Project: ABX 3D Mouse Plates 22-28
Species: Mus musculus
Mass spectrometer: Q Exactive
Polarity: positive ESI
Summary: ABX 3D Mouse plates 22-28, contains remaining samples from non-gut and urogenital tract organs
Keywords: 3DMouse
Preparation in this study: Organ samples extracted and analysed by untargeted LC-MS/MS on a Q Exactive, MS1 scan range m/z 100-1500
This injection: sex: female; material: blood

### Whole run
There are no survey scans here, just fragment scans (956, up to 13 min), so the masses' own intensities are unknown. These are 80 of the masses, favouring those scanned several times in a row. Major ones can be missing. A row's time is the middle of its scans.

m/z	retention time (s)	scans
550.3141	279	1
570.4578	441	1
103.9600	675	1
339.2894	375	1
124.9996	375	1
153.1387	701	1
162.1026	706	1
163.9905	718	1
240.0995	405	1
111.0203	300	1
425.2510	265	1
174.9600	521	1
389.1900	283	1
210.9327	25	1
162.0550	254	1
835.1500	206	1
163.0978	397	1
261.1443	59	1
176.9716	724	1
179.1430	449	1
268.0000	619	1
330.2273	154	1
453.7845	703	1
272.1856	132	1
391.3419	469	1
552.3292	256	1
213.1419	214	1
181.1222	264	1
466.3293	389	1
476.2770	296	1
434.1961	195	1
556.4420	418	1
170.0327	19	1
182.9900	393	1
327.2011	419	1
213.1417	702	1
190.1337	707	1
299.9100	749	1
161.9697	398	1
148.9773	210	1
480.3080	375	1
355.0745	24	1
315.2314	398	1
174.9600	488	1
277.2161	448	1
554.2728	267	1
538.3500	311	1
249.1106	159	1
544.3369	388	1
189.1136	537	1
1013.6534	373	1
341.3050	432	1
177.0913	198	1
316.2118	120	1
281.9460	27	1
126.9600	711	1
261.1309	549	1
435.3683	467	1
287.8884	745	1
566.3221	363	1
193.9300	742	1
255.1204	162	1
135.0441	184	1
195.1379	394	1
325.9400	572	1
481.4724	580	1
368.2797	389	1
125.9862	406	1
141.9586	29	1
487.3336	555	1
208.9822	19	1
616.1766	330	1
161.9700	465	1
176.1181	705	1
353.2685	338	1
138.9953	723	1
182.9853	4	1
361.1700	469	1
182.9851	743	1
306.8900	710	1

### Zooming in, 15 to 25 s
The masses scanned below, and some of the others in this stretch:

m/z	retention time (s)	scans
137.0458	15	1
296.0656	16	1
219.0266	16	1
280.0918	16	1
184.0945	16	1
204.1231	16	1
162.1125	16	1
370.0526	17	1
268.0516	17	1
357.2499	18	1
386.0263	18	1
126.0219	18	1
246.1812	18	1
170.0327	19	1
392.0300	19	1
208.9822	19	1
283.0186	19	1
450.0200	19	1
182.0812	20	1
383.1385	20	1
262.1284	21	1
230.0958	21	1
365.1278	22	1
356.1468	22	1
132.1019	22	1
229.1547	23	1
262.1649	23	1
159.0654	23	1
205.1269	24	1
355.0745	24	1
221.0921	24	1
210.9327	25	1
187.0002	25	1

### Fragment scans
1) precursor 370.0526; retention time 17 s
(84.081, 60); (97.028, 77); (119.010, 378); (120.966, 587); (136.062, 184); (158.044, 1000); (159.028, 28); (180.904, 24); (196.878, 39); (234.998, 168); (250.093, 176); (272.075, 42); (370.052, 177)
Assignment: [M+Na]+, C10H14N5O7P, Nc1ncnc2c1ncn2C1OC(COP(=O)(O)O)C(O)C1O, adenosine 5'-monophosphate [level 2]. Class: Nucleosides, nucleotides, and analogues > Purine nucleotides.
Fragment ions:
97.028 C5H5O2+
119.010 C5H4NaO2+
136.062 C5H6N5+ protonated adenine
158.044 C5H5N5Na+
370.052 C10H14N5NaO7P+ (precursor)

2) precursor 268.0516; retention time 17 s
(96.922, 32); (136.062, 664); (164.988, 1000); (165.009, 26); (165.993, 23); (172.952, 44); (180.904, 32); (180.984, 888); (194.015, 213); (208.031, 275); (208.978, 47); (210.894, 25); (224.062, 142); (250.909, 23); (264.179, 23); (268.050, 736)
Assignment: Mass differences fit CO2 to 224.062, C2H4O2 to 208.031. Fragments with one fitting formula: 136.062 C5H6N5+. Often a marker: 136.062 (protonated adenine); isomers are possible.

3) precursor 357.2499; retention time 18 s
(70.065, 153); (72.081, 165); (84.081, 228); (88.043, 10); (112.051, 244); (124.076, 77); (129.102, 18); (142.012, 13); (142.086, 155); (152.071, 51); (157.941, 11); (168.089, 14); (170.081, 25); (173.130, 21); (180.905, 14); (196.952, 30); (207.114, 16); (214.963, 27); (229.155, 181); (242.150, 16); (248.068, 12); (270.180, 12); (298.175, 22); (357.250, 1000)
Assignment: Ion formula probably C17H33N4O4+. (p = 0.56).
Fragment ions:
70.065 C4H8N+
72.081 C4H10N+
84.081 C5H10N+
112.051 C4H6N3O+
124.076 C7H10NO+
129.102 C6H13N2O+
142.086 C7H12NO2+
152.071 C8H10NO2+
170.081 C8H12NO3+
229.155 C11H21N2O3+
242.150 C11H20N3O3+
298.175 C14H24N3O4+
357.250 C17H33N4O4+ (precursor)

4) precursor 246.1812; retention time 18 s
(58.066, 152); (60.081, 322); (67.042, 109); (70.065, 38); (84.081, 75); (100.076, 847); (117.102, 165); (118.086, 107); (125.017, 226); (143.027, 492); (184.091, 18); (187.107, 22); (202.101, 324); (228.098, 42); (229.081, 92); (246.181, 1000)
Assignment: C11H24N3O3+; most likely C11H24N3O3 as [M]+. No structure assigned. (p = 0.87).
Fragment ions:
58.066 C3H8N+
60.081 C3H10N+
70.065 C4H8N+
84.081 C5H10N+
100.076 C5H10NO+
117.102 C5H13N2O+
118.086 C5H12NO2+
246.181 C11H24N3O3+ (precursor)
Chance of each structure for C11H24N3O3 [M]+:
C[N+](C)(C)CC(=O)NC(CCCCN)C(=O)O (in silico) (0.19)
C[N+](C)(C)CC(=O)NCCCCC(N)C(=O)O (0.08)
none of these (0.73)

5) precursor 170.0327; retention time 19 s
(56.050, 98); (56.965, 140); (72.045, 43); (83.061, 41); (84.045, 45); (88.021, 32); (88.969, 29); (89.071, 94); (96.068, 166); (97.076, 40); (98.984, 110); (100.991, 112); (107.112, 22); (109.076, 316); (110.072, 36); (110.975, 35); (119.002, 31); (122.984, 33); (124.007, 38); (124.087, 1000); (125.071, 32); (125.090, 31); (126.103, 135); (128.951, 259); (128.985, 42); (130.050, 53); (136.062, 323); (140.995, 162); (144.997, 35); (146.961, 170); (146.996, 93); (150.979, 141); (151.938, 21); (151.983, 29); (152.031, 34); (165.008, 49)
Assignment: Likely inorganic or metal-containing ion. A better scan would help confirm this. (p = 0.78)

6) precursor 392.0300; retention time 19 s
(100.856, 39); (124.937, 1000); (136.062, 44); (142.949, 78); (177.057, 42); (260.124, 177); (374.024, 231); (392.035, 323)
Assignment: Likely inorganic or metal-containing ion. (p = 0.80)

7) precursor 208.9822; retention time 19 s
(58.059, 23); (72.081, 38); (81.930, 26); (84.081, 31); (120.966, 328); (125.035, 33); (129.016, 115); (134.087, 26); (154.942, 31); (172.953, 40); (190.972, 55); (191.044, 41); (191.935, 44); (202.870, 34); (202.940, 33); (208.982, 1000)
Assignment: Tentatively 3-phosphoglyceric acid, O=C(O)C(O)COP(=O)(O)O or a related isomer (C3H7O7P, [M+Na]+). (p = 0.56).
Fragment ions:
120.966 H3NaO4P+
129.016 C3H6NaO4+
190.972 C3H5NaO6P+
208.982 C3H7NaO7P+ (precursor)
Chance of each structure for C3H7O7P [M+Na]+:
3-phosphoglyceric acid, O=C(O)C(O)COP(=O)(O)O (0.34)
2-phosphoglyceric acid, O=C(O)C(CO)OP(=O)(O)O (0.27)
none of these (0.39)

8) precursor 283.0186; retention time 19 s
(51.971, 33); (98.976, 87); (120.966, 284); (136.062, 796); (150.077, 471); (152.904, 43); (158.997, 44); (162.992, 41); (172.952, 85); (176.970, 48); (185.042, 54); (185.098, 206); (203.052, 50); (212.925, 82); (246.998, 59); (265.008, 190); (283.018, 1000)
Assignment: C6H13NaO9P+; most likely C6H13O9P as [M+Na]+. No structure assigned. Some main peaks are unassigned, so the spectrum may be mixed.

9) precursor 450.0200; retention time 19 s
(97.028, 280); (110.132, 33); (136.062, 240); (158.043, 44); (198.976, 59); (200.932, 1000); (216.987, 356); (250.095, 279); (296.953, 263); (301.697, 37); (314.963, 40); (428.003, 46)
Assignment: C10H15N5O10P2, seen as [M+Na]+. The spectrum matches Adenosine 5'-diphosphate, Nc1ncnc2c1ncn2C1OC(COP(=O)(O)OP(=O)(O)O)C(O)C1O (MSI level 2). Belongs to Nucleosides, nucleotides, and analogues > Purine nucleotides.
Fragment ions:
97.028 C5H5O2+
136.062 C5H6N5+ protonated adenine
198.976 C5H5NaO5P+
216.987 C5H7NaO6P+
296.953 C5H8NaO9P2+

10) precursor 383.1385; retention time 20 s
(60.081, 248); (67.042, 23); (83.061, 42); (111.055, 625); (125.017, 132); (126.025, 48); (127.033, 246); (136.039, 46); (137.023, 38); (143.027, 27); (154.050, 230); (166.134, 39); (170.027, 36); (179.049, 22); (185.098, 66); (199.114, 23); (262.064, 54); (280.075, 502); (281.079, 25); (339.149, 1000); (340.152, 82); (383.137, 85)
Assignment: C16H23N4O5S+; most likely C16H22N4O5S as [M+H]+. No structure assigned. (p = 0.74). Likely class: Lactams.
Fragment ions:
60.081 C3H10N+
83.061 C4H7N2+
111.055 C5H7N2O+
125.017 C5H5N2S+
127.033 C5H7N2S+
136.039 C7H6NO2+
154.050 C7H8NO3+
262.064 C12H12N3O2S+
280.075 C12H14N3O3S+
339.149 C15H23N4O3S+
383.137 C16H23N4O5S+ (precursor)

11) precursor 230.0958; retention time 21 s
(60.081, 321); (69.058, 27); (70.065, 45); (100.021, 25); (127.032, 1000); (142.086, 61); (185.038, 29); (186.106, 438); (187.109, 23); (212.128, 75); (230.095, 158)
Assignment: The ion is C9H16N3O2S+. (p = 1.00). Likely class: Carboxylic acids and derivatives.
Fragment ions:
60.081 C3H10N+
70.065 C4H8N+
127.032 C5H7N2S+
142.086 C7H12NO2+
186.106 C8H16N3S+
230.095 C9H16N3O2S+ (precursor)

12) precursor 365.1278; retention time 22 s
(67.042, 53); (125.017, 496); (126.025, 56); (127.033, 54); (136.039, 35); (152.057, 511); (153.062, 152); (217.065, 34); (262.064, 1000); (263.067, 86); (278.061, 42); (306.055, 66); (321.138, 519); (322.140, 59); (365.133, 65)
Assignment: Ion formula probably C16H21N4O4S+. (p = 0.82).
Fragment ions:
125.017 C5H5N2S+
127.033 C5H7N2S+
262.064 C12H12N3O2S+
306.055 C13H12N3O4S+
321.138 C15H21N4O2S+
Chance of each structure for C16H21N4O4S [M]+:
C[N+](C)(C)C(Cc1cnc(SCc2ccc([N+](=O)[O-])cc2)[nH]1)C(=O)O (in silico) (0.20)
none of these (0.80)

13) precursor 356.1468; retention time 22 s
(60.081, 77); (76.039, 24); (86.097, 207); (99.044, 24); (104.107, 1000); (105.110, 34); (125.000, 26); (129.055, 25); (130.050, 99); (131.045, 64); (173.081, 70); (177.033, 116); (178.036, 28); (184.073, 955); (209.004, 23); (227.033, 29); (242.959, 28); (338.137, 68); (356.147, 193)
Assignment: A weak lead: LPC 5:1;O, C13H26NO8P, [M+H]+. (p = 0.88).
Fragment ions:
60.081 C3H10N+
86.097 C5H12N+
104.107 C5H14NO+
130.050 C5H8NO3+
173.081 C8H13O4+
184.073 C5H15NO4P+
338.137 C13H25NO7P+
356.147 C13H27NO8P+ (precursor)

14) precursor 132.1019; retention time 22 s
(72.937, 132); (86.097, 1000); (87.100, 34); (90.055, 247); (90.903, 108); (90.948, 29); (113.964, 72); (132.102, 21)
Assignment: Tentatively Leucine, CC(C)CC(N)C(=O)O or a related isomer (C6H13NO2, [M+H]+). (p = 0.54). Likely class: Carboxylic acids and derivatives.
Fragment ions:
86.097 C5H12N+
90.055 C3H8NO2+
132.102 C6H14NO2+ (precursor)

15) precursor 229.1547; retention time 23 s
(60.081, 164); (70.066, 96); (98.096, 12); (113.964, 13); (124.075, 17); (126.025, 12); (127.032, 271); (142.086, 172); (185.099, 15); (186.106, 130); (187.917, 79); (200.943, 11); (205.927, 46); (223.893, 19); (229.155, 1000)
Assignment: The ion is C11H21N2O3+. A better scan would help confirm this.

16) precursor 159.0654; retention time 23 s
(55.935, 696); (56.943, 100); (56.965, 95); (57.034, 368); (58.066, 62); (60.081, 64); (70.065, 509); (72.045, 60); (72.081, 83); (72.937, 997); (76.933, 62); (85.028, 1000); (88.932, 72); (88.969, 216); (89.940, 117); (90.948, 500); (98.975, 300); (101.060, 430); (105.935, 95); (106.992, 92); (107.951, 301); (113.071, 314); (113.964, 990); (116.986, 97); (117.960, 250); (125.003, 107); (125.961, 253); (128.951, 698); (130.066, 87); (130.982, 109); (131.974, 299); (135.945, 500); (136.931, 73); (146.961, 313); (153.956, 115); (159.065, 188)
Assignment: Fragments with one fitting formula: 113.071 C5H9N2O+, 101.060 C5H9O2+, 85.028 C4H5O2+. Often a marker: 85.028 (the acylcarnitine marker); isomers are possible.

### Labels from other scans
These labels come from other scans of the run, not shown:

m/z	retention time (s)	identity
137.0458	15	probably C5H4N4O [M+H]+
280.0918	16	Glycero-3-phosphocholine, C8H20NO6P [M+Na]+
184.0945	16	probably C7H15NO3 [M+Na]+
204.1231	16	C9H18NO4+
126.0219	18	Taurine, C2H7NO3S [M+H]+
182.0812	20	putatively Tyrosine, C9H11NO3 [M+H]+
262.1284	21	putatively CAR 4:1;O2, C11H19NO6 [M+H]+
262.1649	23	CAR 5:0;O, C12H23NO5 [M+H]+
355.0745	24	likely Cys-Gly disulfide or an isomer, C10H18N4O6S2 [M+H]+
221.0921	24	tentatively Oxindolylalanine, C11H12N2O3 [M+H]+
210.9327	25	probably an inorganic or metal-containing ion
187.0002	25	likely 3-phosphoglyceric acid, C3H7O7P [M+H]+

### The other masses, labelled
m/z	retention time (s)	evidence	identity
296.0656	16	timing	probably [M+K]+ of the molecule that gives 280.0918 (Glycero-3-phosphocholine)
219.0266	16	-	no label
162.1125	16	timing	probably [M+H]+ of the molecule that gives 184.0945 (C7H15NO3)
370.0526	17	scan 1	putatively adenosine 5'-monophosphate, C10H14N5O7P [M+Na]+
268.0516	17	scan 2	no label
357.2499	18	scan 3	tentatively C17H33N4O4+
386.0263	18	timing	probably [M+K]+ of the molecule that gives 370.0526 (putatively adenosine 5'-monophosphate)
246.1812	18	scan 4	probably C11H24N3O3 [M]+
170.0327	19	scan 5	probably an inorganic or metal-containing ion
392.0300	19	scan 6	probably an inorganic or metal-containing ion
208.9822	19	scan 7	tentatively 3-phosphoglyceric acid or an isomer, C3H7O7P [M+Na]+
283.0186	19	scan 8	probably C6H13O9P [M+Na]+ (the spectrum may be mixed)
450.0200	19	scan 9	putatively Adenosine 5'-diphosphate, C10H15N5O10P2 [M+Na]+
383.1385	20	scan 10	probably C16H22N4O5S [M+H]+
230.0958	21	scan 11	C9H16N3O2S+
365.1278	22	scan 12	tentatively C16H21N4O4S+
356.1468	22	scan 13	tentatively LPC 5:1;O, C13H26NO8P [M+H]+
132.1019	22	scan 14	tentatively Leucine or an isomer, C6H13NO2 [M+H]+
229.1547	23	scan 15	probably C11H21N2O3+
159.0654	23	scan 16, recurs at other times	no label (perhaps background, or a peak's tail)
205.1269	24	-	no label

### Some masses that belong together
- At 16 s, 2 masses probably come from one molecule, Glycero-3-phosphocholine (C8H20NO6P): 280.0918 [M+Na]+ and 296.0656 [M+K]+.
- At 16 s, 2 masses probably come from one molecule, C7H15NO3: 184.0945 [M+Na]+ and 162.1125 [M+H]+.
- At 17 s, 2 masses probably come from one molecule, putatively adenosine 5'-monophosphate (C10H14N5O7P): 370.0526 [M+Na]+ and 386.0263 [M+K]+.